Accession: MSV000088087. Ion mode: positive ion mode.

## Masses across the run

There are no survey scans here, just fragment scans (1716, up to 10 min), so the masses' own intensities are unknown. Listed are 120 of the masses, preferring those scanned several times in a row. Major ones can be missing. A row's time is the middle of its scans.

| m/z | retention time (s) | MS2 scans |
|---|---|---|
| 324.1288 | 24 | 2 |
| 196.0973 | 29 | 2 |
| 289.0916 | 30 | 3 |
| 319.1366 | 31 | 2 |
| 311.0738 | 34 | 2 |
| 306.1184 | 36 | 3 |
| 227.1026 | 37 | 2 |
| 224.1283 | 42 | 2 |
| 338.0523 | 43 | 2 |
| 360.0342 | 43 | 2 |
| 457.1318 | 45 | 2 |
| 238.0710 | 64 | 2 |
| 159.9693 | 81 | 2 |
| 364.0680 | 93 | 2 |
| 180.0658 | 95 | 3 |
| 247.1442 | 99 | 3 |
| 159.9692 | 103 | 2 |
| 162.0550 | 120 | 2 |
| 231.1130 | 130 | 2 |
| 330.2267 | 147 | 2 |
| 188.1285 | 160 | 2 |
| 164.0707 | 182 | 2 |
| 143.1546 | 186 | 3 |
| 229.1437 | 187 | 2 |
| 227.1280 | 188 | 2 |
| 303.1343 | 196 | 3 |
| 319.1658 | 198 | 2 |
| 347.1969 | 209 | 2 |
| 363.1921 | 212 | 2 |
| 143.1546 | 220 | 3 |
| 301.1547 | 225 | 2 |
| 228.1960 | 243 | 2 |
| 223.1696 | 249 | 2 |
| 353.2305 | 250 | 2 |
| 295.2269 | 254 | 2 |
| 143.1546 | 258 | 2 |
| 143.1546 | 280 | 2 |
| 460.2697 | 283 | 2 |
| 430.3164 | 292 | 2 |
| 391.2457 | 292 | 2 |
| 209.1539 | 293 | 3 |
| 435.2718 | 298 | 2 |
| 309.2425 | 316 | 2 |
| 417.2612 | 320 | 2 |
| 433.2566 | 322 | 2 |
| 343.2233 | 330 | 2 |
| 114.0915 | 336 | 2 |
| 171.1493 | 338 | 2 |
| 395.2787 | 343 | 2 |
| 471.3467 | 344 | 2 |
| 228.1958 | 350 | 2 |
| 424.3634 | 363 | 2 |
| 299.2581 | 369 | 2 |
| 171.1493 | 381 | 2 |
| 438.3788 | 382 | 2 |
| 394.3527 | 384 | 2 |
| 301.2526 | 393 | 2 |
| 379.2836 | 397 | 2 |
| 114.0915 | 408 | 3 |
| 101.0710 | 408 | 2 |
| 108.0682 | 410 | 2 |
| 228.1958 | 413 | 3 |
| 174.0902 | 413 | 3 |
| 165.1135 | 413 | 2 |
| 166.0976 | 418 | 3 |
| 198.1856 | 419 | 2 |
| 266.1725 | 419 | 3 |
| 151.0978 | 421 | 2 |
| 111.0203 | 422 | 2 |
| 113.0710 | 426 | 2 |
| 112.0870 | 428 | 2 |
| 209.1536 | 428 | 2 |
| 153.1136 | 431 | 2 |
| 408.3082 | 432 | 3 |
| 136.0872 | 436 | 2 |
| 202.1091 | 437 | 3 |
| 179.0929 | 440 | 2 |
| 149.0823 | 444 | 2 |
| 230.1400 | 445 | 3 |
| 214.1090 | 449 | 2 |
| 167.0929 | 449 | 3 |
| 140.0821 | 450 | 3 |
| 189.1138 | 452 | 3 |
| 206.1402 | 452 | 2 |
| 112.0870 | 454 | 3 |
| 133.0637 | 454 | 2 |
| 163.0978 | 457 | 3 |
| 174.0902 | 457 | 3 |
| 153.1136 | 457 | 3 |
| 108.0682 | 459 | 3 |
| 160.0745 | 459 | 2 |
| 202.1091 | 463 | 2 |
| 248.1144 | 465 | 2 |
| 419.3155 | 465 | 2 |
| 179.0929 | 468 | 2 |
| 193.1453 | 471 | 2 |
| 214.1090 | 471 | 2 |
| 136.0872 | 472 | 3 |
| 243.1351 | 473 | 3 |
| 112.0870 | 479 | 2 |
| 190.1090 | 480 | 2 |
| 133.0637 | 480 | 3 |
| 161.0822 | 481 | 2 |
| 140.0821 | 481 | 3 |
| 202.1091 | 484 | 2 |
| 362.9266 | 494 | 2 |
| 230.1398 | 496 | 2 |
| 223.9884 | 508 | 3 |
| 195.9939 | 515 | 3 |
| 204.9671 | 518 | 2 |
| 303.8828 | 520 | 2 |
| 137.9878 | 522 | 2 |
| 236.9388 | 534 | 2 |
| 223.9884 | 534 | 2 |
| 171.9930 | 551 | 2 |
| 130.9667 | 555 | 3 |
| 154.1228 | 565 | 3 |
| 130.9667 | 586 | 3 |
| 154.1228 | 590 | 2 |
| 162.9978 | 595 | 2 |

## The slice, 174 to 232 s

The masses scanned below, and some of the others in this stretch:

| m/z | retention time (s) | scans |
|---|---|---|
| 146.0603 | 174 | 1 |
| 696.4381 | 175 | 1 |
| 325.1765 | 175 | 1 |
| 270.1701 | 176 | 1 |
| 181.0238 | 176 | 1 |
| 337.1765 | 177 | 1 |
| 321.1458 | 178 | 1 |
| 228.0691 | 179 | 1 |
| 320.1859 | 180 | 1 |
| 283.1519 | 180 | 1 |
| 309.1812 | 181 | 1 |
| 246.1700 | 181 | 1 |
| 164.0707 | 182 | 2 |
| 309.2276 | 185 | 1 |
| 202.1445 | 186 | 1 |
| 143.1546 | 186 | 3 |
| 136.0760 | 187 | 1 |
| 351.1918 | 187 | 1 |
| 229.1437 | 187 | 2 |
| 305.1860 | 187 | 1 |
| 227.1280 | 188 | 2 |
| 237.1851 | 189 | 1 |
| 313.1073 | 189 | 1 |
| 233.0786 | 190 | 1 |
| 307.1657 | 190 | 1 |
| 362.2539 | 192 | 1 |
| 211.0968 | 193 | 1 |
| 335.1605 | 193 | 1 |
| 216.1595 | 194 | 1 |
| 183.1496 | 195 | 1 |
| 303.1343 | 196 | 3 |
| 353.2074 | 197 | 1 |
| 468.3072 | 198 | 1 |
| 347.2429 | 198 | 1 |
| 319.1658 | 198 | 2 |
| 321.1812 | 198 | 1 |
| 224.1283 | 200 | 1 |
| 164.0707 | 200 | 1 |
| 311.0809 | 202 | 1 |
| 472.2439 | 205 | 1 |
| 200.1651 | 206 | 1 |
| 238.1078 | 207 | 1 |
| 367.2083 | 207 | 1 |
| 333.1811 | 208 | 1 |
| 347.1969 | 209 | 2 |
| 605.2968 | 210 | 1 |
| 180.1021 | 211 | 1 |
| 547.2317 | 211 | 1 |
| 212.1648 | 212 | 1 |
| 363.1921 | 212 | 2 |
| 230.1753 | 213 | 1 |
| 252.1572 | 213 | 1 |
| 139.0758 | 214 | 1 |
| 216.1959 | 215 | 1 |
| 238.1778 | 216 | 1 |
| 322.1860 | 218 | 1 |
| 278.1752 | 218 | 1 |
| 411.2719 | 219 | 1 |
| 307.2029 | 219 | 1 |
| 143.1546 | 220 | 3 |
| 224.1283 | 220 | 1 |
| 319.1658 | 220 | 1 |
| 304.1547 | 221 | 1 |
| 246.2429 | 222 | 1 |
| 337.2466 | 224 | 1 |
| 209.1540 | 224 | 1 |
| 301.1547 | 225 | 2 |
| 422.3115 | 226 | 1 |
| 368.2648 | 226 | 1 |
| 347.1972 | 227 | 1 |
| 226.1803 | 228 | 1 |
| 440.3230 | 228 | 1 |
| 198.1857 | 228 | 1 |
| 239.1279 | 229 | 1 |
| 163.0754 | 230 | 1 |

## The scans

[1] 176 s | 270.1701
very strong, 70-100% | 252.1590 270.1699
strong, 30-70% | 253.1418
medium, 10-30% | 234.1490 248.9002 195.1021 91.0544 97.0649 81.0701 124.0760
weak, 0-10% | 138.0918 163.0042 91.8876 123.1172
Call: Ion formula C14H24NO4+; adduct and structure open. (p = 0.91).
Peaks: 81.0701 C6H9+; 91.0544 C7H7+; 97.0649 C6H9O+; 123.1172 C9H15+; 124.0760 C7H10NO+; 138.0918 C8H12NO+; 195.1021 C11H15O3+ (C3H9NO lost); 234.1490 C14H20NO2+ (2 H2O lost); 252.1590 C14H22NO3+ (H2O lost); 270.1699 C14H24NO4+ (precursor)

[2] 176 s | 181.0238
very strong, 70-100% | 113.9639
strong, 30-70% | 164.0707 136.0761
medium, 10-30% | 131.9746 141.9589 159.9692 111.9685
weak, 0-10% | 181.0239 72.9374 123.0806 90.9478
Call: Likely inorganic or metal-containing ion. (p = 0.80)

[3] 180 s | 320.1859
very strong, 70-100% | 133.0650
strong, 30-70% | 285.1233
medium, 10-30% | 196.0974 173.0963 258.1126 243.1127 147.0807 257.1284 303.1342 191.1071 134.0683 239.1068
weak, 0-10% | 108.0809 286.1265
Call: Ion formula C18H26NO4+; adduct and structure open. (p = 1.00).
Peaks: 133.0650 C9H9O+; 147.0807 C10H11O+; 173.0963 C12H13O+; 191.1071 C12H15O2+; 196.0974 C10H14NO3+; 239.1068 C16H15O2+; 258.1126 C15H16NO3+

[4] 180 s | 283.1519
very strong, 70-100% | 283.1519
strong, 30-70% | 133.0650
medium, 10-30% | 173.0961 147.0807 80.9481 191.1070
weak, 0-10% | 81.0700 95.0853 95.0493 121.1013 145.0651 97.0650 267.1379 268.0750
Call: Ion formula probably C13H24NaO5+. This ion alone may not settle the call. (p = 0.60).
Peaks: 81.0700 C6H9+; 95.0493 C6H7O+; 95.0853 C7H11+; 97.0650 C6H9O+; 121.1013 C9H13+; 133.0650 C9H9O+; 145.0651 C10H9O+; 147.0807 C10H11O+; 173.0961 C12H13O+; 191.1070 C12H15O2+; 283.1519 C13H24NaO5+ (precursor)

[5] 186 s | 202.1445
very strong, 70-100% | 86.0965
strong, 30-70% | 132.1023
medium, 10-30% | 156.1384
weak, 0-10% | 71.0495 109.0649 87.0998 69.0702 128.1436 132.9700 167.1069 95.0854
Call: Likely formula C10H19NO3 ([M+H]+, ion C10H20NO3+). (p = 0.96). Class: Carboxylic acids and derivatives.
Peaks: 69.0702 C5H9+; 71.0495 C4H7O+; 86.0965 C5H12N+; 95.0854 C7H11+; 109.0649 C7H9O+; 128.1436 C8H18N+ (C2H2O3 lost); 132.1023 C6H14NO2+ (C4H6O lost); 156.1384 C9H18NO+ (CH2O2 lost); 167.1069 C10H15O2+ (H2O + NH3 lost)

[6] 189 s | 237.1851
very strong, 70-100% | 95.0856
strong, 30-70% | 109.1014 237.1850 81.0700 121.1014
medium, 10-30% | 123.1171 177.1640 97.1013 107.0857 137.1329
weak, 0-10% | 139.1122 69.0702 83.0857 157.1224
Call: Likely formula C15H24O2 ([M+H]+, ion C15H25O2+). (p = 0.87).
Peaks: 69.0702 C5H9+; 81.0700 C6H9+; 83.0857 C6H11+; 95.0856 C7H11+; 97.1013 C7H13+; 107.0857 C8H11+; 109.1014 C8H13+; 121.1014 C9H13+; 123.1171 C9H15+; 137.1329 C10H17+; 139.1122 C9H15O+ (C6H10O lost); 157.1224 C9H17O2+ (C6H8 lost); 177.1640 C13H21+ (C2H4O2 lost); 237.1850 C15H25O2+ (precursor)

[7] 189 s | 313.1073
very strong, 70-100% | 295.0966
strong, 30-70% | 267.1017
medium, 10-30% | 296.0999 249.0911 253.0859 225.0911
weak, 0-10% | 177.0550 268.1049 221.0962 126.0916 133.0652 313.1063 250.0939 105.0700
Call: Likely formula C18H16O5 ([M+H]+, ion C18H17O5+). (p = 0.87).
Peaks: 105.0700 C8H9+; 133.0652 C9H9O+; 177.0550 C10H9O3+; 221.0962 C16H13O+ (C2H4O4 lost); 225.0911 C15H13O2+ (C3H4O3 lost); 249.0911 C17H13O2+ (CH2O2 + H2O lost); 253.0859 C16H13O3+ (C2H4O2 lost); 267.1017 C17H15O3+ (CH2O2 lost); 295.0966 C18H15O4+ (H2O lost); 313.1063 C18H17O5+ (precursor)

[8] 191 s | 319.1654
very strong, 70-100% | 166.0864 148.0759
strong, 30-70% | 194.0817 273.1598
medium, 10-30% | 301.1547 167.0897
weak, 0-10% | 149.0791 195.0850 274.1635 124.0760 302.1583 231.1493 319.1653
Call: Ion formula C17H23N2O4+; adduct and structure open. (p = 1.00).
Peaks: 124.0760 C7H10NO+; 148.0759 C9H10NO+; 166.0864 C9H12NO2+; 194.0817 C10H12NO3+; 231.1493 C14H19N2O+ (C3H4O3 lost); 273.1598 C16H21N2O2+ (CH2O2 lost); 301.1547 C17H21N2O3+ (H2O lost); 319.1653 C17H23N2O4+ (precursor)

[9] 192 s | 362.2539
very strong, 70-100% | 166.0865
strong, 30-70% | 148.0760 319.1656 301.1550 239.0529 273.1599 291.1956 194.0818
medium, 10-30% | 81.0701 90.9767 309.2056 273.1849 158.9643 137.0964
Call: Ion formula C18H36NO6+; adduct and structure open. (p = 0.99).
Peaks: 81.0701 C6H9+; 137.0964 C9H13O+; 166.0865 C9H12NO2+; 194.0818 C10H12NO3+; 273.1849 C18H25O2+; 291.1956 C18H27O3+; 309.2056 C18H29O4+ (2 H2O + NH3 lost)

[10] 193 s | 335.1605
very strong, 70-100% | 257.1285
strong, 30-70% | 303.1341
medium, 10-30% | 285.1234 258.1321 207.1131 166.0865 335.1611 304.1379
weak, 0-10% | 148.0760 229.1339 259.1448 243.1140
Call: Likely formula C17H22N2O5 ([M+H]+, ion C17H23N2O5+). (p = 0.95).
Peaks: 148.0760 C9H10NO+; 166.0865 C9H12NO2+; 207.1131 C11H15N2O2+; 229.1339 C14H17N2O+; 243.1140 C14H15N2O2+ (C3H8O3 lost); 257.1285 C15H17N2O2+ (C2H6O3 lost); 259.1448 C15H19N2O2+ (C2H4O3 lost); 285.1234 C16H17N2O3+; 303.1341 C16H19N2O4+ (CH4O lost); 335.1611 C17H23N2O5+ (precursor)

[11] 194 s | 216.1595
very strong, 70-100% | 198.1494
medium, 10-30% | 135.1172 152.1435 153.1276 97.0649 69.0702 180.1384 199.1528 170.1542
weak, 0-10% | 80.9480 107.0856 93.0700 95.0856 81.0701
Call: Likely formula C11H21NO3 ([M+H]+, ion C11H22NO3+). (p = 0.97).
Peaks: 69.0702 C5H9+; 81.0701 C6H9+; 93.0700 C7H9+; 95.0856 C7H11+; 97.0649 C6H9O+; 107.0856 C8H11+; 135.1172 C10H15+; 152.1435 C10H18N+ (CH2O2 + H2O lost); 153.1276 C10H17O+ (CH5NO2 lost); 170.1542 C10H20NO+ (CH2O2 lost); 180.1384 C11H18NO+ (2 H2O lost); 198.1494 C11H20NO2+ (H2O lost)
Ranked candidates for C11H21NO3 [M+H]+: 11-amino-11-oxoundecanoic acid, NC(=O)CCCCCCCCCC(=O)O (in silico), p=19%; 11-amino-2-oxoundecanoic acid, NCCCCCCCCCC(=O)C(=O)O, p=3%; other, p=78%

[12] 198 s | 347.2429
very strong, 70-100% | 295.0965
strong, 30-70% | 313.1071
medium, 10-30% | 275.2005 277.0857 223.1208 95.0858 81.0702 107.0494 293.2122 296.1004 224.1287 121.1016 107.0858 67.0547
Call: Likely formula C18H34O6 ([M+H]+, ion C18H35O6+). Some main peaks are unassigned, so the spectrum may be mixed.

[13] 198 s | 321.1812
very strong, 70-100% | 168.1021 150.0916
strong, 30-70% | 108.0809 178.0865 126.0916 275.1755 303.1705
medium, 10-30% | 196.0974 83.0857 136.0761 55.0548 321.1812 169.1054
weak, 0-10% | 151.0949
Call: Likely formula C17H24N2O4 ([M+H]+, ion C17H25N2O4+). (p = 0.92).
Peaks: 55.0548 C4H7+; 83.0857 C6H11+; 108.0809 C7H10N+; 126.0916 C7H12NO+; 136.0761 C8H10NO+; 150.0916 C9H12NO+; 168.1021 C9H14NO2+; 178.0865 C10H12NO2+; 196.0974 C10H14NO3+; 275.1755 C16H23N2O2+ (CH2O2 lost); 303.1705 C17H23N2O3+ (H2O lost); 321.1812 C17H25N2O4+ (precursor)

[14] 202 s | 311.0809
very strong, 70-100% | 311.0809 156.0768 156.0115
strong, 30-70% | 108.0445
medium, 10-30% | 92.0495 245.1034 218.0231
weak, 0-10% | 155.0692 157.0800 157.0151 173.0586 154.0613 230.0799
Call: Putatively Sulfadimethoxine (C12H14N4O4S, [M+H]+): COc1cc(NS(=O)(=O)c2ccc(N)cc2)nc(OC)n1 The spectrum does not separate it from Sulfadoxine (COc1ncnc(NS(=O)(=O)c2ccc(N)cc2)c1OC).
Peaks: 92.0495 C6H6N+; 108.0445 C6H6NO+; 154.0613 C6H8N3O2+; 156.0115 C6H6NO2S+; 156.0768 C6H10N3O2+; 218.0231 C6H8N3O4S+ (C6H7N lost); 245.1034 C12H13N4O2+ (H2O2S lost); 311.0809 C12H15N4O4S+ (precursor)

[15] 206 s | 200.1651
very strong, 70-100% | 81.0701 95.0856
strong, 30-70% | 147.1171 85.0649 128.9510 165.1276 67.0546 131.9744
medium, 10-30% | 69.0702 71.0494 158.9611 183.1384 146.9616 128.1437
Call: Ion formula C11H22NO2+; adduct and structure open. (p = 0.96).
Peaks: 67.0546 C5H7+; 69.0702 C5H9+; 71.0494 C4H7O+; 81.0701 C6H9+; 85.0649 C5H9O+; 95.0856 C7H11+; 147.1171 C11H15+ (2 H2O + NH3 lost); 165.1276 C11H17O+ (H2O + NH3 lost); 183.1384 C11H19O2+ (NH3 lost)

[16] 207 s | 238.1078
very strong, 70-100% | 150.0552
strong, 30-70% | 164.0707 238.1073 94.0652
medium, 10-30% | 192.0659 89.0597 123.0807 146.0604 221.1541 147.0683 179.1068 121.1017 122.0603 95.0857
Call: Likely formula C12H15NO4 ([M+H]+, ion C12H16NO4+). (p = 0.90).
Peaks: 89.0597 C4H9O2+; 94.0652 C6H8N+; 95.0857 C7H11+; 121.1017 C9H13+; 122.0603 C7H8NO+; 123.0807 C8H11O+; 146.0604 C9H8NO+ (C3H8O3 lost); 147.0683 C9H9NO+•; 150.0552 C8H8NO2+ (C4H8O2 lost); 164.0707 C9H10NO2+ (C3H6O2 lost); 179.1068 C11H15O2+ (CHNO2 lost); 192.0659 C10H10NO3+ (C2H6O lost); 238.1073 C12H16NO4+ (precursor)

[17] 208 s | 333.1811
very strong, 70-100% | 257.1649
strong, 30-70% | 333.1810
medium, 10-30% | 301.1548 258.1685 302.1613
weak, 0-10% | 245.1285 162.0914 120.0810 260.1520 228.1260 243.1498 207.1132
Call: Likely formula C18H24N2O4 ([M+H]+, ion C18H25N2O4+). (p = 0.98).
Peaks: 120.0810 C8H10N+; 162.0914 C10H12NO+; 207.1132 C11H15N2O2+; 243.1498 C15H19N2O+ (C3H6O3 lost); 245.1285 C14H17N2O2+ (C4H8O2 lost); 257.1649 C16H21N2O+ (C2H4O3 lost); 301.1548 C17H21N2O3+ (CH4O lost); 333.1810 C18H25N2O4+ (precursor)

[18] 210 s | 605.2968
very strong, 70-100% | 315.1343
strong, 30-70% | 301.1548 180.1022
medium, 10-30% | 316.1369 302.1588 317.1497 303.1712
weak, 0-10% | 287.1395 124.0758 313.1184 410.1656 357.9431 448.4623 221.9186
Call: Likely formula C33H40N4O7 ([M+H]+, ion C33H41N4O7+). (p = 0.80).
Peaks: 124.0758 C7H10NO+; 180.1022 C10H14NO2+; 287.1395 C16H19N2O3+; 301.1548 C17H21N2O3+; 303.1712 C17H23N2O3+; 313.1184 C17H17N2O4+; 315.1343 C17H19N2O4+; 317.1497 C17H21N2O4+

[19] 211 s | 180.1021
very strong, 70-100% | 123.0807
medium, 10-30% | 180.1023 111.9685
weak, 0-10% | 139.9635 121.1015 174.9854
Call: Ion formula C10H14NO2+; adduct and structure open. (p = 1.00).
Peaks: 121.1015 C9H13+ (CHNO2 lost); 123.0807 C8H11O+ (C2H3NO lost); 180.1023 C10H14NO2+ (precursor)

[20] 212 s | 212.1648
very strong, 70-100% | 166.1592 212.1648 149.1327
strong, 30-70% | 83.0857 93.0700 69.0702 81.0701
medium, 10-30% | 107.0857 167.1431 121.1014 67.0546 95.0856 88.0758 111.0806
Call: Level 3: related to the [M+H-H2O]+ ion of Dodecanedioic acid, O=C(O)CCCCCCCCCCC(=O)O, with +HN -O (-0.9840 Da). Ion formula C12H22NO2+. The formula is firmer than the structure.
Peaks: 67.0546 C5H7+; 69.0702 C5H9+; 81.0701 C6H9+; 83.0857 C6H11+; 88.0758 C4H10NO+; 93.0700 C7H9+; 95.0856 C7H11+; 107.0857 C8H11+; 111.0806 C7H11O+; 121.1014 C9H13+ (C3H9NO2 lost); 149.1327 C11H17+ (CH5NO2 lost); 166.1592 C11H20N+ (CH2O2 lost); 167.1431 C11H19O+ (CH3NO lost); 212.1648 C12H22NO2+ (precursor)

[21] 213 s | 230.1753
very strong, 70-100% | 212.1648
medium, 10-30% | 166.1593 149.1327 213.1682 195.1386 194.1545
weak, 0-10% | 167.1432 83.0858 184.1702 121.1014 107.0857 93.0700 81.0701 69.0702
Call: Likely formula C12H23NO3 ([M+H]+, ion C12H24NO3+). (p = 0.96). Class: Fatty Acyls.
Peaks: 69.0702 C5H9+; 81.0701 C6H9+; 83.0858 C6H11+; 93.0700 C7H9+; 107.0857 C8H11+; 121.1014 C9H13+; 149.1327 C11H17+; 166.1593 C11H20N+ (CH2O2 + H2O lost); 167.1432 C11H19O+ (CH5NO2 lost); 184.1702 C11H22NO+ (CH2O2 lost); 194.1545 C12H20NO+ (2 H2O lost); 195.1386 C12H19O2+ (H2O + NH3 lost); 212.1648 C12H22NO2+ (H2O lost)
Ranked candidates for C12H23NO3 [M+H]+: 12-amino-12-oxododecanoic acid, NC(=O)CCCCCCCCCCC(=O)O (in silico), p=21%; other, p=79%

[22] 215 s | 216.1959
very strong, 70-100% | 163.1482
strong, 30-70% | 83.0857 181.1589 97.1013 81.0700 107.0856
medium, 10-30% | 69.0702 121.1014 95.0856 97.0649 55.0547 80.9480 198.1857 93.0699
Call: Ion formula C12H26NO2+; adduct and structure open. (p = 1.00). Class: Fatty Acyls.
Peaks: 55.0547 C4H7+; 69.0702 C5H9+; 81.0700 C6H9+; 83.0857 C6H11+; 93.0699 C7H9+; 95.0856 C7H11+; 97.0649 C6H9O+; 97.1013 C7H13+; 107.0856 C8H11+; 121.1014 C9H13+; 163.1482 C12H19+ (2 H2O + NH3 lost); 181.1589 C12H21O+ (H2O + NH3 lost); 198.1857 C12H24NO+ (H2O lost)

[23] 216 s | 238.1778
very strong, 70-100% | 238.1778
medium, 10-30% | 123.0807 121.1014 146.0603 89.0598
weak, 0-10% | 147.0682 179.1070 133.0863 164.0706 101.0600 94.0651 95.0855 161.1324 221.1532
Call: Ion formula C12H25NNaO2+; adduct and structure open. This ion alone may not settle the call. (p = 0.98).
Peaks: 94.0651 C6H8N+; 95.0855 C7H11+; 101.0600 C5H9O2+; 121.1014 C9H13+; 123.0807 C8H11O+; 161.1324 C12H17+; 238.1778 C12H25NNaO2+ (precursor)

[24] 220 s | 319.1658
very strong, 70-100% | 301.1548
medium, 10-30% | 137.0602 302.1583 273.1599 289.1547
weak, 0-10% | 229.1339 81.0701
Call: Likely formula C17H22N2O4 ([M+H]+, ion C17H23N2O4+). (p = 0.93).
Peaks: 81.0701 C6H9+; 137.0602 C8H9O2+; 229.1339 C14H17N2O+ (C3H6O3 lost); 273.1599 C16H21N2O2+ (CH2O2 lost); 289.1547 C16H21N2O3+ (CH2O lost); 301.1548 C17H21N2O3+ (H2O lost)

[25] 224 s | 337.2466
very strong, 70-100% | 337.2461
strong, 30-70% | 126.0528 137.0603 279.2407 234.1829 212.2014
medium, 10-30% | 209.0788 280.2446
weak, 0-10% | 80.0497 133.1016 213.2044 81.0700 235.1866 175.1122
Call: [M+Na]+ of C17H34N2O3; best candidate, uncertain: 2-[3-(decanoylamino)propyl-dimethylazaniumyl]acetate, CCCCCCCCCC(=O)NCCC[N+](C)(C)CC(=O)[O-]. (p = 0.67).
Peaks: 80.0497 C5H6N+; 81.0700 C6H9+; 126.0528 C4H9NNaO2+; 133.1016 C10H13+; 137.0603 C8H9O2+; 175.1122 C12H15O+; 212.2014 C13H26NO+; 234.1829 C13H25NNaO+; 279.2407 C15H32N2NaO+ (C2H2O2 lost); 337.2461 C17H34N2NaO3+ (precursor)
Ranked candidates for C17H34N2O3 [M+Na]+: 2-[3-(decanoylamino)propyl-dimethylazaniumyl]acetate, CCCCCCCCCC(=O)NCCC[N+](C)(C)CC(=O)[O-], p=67%; other, p=33%

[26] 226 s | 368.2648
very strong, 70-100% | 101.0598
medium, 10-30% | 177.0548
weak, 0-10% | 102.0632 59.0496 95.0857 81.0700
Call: Likely formula C17H34O7 ([M+NH4]+, ion C17H38NO7+). (p = 0.89).
Peaks: 59.0496 C3H7O+; 81.0700 C6H9+; 95.0857 C7H11+; 101.0598 C5H9O2+
Ranked candidates for C17H34O7 [M+NH4]+: CC(=O)OCC(C)OCC(C)OCC(C)OCC(C)OCC(C)O (in silico), p=8%; CC(=O)OCCCOCCCOCCCOCCCOCCCO (in silico), p=5%; CC(=O)OC(C)COC(C)COC(C)COC(C)COC(C)CO (in silico), p=3%; other, p=84%

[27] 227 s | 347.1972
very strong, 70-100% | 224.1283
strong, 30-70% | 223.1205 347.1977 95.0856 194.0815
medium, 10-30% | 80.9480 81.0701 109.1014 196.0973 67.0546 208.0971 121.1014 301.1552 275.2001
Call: Ion formula probably C19H27N2O4+. This scan alone may not settle the call. (p = 0.60).
Peaks: 67.0546 C5H7+; 81.0701 C6H9+; 95.0856 C7H11+; 109.1014 C8H13+; 121.1014 C9H13+; 194.0815 C10H12NO3+; 196.0973 C10H14NO3+; 208.0971 C11H14NO3+; 223.1205 C12H17NO3+•; 224.1283 C12H18NO3+; 275.2001 C18H27O2+ (CN2O2 lost); 301.1552 C17H21N2O3+ (C2H6O lost); 347.1977 C19H27N2O4+ (precursor)

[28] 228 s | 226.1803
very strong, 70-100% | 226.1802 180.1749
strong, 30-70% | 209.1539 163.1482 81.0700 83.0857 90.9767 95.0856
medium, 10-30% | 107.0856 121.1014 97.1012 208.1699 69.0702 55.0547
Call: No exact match. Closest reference: FA 13:1;O2 ([M+H-H2O]+ 227.1642), shifted by -0.9840 (+HN -O). Ion formula C13H24NO2+. The link is tentative.
Peaks: 55.0547 C4H7+; 69.0702 C5H9+; 81.0700 C6H9+; 83.0857 C6H11+; 95.0856 C7H11+; 97.1012 C7H13+; 107.0856 C8H11+; 121.1014 C9H13+; 163.1482 C12H19+ (CH5NO2 lost); 180.1749 C12H22N+ (CH2O2 lost); 226.1802 C13H24NO2+ (precursor)

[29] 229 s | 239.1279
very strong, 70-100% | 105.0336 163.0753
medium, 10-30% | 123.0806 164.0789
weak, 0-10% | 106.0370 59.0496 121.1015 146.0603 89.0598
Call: Likely formula C13H18O4 ([M+H]+, ion C13H19O4+). (p = 0.94).
Peaks: 59.0496 C3H7O+; 89.0598 C4H9O2+; 105.0336 C7H5O+; 121.1015 C9H13+; 123.0806 C8H11O+; 163.0753 C10H11O2+ (C3H8O2 lost)
Ranked candidates for C13H18O4 [M+H]+: 2-[2-(2-methoxyethoxy)ethoxy]-1-phenylethanone, COCCOCCOCC(=O)c1ccccc1, p=14%; 1-(2-hydroxypropoxy)propan-2-yl benzoate, CC(O)COCC(C)OC(=O)c1ccccc1, p=9%; other, p=77%

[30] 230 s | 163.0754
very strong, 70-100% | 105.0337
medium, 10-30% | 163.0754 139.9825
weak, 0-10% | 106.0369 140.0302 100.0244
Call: Ion formula C10H11O2+; adduct and structure open. May be an in-source fragment. (p = 0.94).
Peaks: 105.0337 C7H5O+ (C3H6O lost); 163.0754 C10H11O2+ (precursor)

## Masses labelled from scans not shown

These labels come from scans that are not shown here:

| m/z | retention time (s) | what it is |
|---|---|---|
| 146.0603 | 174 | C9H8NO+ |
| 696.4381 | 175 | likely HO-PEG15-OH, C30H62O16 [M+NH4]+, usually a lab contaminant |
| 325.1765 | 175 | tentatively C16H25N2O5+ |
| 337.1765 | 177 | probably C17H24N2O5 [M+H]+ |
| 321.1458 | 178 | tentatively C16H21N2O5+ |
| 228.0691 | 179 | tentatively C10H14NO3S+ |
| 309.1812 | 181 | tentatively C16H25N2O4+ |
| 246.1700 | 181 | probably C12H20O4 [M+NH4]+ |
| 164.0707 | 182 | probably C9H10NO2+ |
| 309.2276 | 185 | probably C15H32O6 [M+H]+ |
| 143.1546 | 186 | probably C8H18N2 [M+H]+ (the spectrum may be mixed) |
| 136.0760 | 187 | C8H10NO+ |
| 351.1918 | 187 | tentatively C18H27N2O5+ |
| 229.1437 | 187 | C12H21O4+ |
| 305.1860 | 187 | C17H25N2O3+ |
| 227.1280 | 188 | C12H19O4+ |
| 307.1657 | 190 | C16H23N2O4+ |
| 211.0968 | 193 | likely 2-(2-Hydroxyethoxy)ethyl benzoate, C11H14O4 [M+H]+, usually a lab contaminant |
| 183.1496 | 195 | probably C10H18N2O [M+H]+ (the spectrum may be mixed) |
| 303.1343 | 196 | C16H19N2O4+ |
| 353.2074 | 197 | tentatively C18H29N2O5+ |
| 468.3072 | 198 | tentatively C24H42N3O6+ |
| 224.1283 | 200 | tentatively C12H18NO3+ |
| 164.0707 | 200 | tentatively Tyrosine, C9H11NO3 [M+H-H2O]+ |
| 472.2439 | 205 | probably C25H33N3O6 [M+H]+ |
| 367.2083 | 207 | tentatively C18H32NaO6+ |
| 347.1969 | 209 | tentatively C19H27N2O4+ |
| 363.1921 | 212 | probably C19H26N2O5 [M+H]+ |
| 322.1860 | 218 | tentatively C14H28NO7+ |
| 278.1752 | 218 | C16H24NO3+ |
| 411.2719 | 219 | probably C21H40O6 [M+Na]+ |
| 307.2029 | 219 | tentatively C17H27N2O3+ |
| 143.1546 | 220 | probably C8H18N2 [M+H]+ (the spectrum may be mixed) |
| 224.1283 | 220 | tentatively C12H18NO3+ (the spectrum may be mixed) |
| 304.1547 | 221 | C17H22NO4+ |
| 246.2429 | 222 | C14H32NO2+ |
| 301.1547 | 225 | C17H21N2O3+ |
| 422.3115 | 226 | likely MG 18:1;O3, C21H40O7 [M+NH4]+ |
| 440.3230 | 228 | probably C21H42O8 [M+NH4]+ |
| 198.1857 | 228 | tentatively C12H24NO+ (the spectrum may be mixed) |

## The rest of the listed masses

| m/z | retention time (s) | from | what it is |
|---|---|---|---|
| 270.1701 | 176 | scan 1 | C14H24NO4+ |
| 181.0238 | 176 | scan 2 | probably an inorganic or metal-containing ion |
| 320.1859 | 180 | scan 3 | C18H26NO4+ |
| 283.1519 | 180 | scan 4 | tentatively C13H24NaO5+ |
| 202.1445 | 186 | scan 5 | probably C10H19NO3 [M+H]+ |
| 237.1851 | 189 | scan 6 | probably C15H24O2 [M+H]+ |
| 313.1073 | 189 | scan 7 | probably C18H16O5 [M+H]+ |
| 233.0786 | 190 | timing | probably [M+Na]+ of the molecule that gives 211.0968 (likely 2-(2-Hydroxyethoxy)ethyl benzoate), usually a lab contaminant |
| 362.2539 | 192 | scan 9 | C18H36NO6+ |
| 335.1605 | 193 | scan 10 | probably C17H22N2O5 [M+H]+ |
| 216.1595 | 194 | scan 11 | probably C11H21NO3 [M+H]+ |
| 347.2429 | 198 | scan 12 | probably C18H34O6 [M+H]+ (the spectrum may be mixed) |
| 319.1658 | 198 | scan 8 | C17H23N2O4+ |
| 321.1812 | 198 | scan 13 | probably C17H24N2O4 [M+H]+ |
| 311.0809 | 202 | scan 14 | putatively Sulfadimethoxine or an isomer, C12H14N4O4S [M+H]+, often an added standard |
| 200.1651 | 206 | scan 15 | C11H22NO2+ |
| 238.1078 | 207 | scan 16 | probably C12H15NO4 [M+H]+ |
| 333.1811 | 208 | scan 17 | probably C18H24N2O4 [M+H]+ |
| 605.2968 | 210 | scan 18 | probably C33H40N4O7 [M+H]+ |
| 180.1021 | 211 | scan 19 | C10H14NO2+ |
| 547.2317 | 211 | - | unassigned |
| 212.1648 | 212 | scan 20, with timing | probably [M+H-H2O]+ of the molecule that gives 230.1753 (C12H23NO3) |
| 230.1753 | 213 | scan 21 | probably C12H23NO3 [M+H]+ |
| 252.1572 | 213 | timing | probably [M+Na]+ of the molecule that gives 230.1753 (C12H23NO3) |
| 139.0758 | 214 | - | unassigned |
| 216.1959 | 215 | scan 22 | C12H26NO2+ |
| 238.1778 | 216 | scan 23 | probably C12H25NNaO2+ |
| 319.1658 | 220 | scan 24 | probably C17H22N2O4 [M+H]+ |
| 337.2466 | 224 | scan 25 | tentatively 2-[3-(decanoylamino)propyl-dimethylazaniumyl]acetate, C17H34N2O3 [M+Na]+, usually a lab contaminant |
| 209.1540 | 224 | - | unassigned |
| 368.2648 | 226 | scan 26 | probably C17H34O7 [M+NH4]+ |
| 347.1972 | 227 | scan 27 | tentatively C19H27N2O4+ |
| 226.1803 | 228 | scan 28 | C13H24NO2+ |
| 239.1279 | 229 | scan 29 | probably C13H18O4 [M+H]+ |
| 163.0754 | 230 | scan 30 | C10H11O2+ |

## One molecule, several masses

- At 193 s, 2 masses probably come from one molecule, likely 2-(2-Hydroxyethoxy)ethyl benzoate (C11H14O4), usually a lab contaminant: 211.0968 [M+H]+ and 233.0786 [M+Na]+.
- At 213 s, 3 masses probably come from one molecule, C12H23NO3: 230.1753 [M+H]+, 252.1572 [M+Na]+ and 212.1648 [M+H-H2O]+.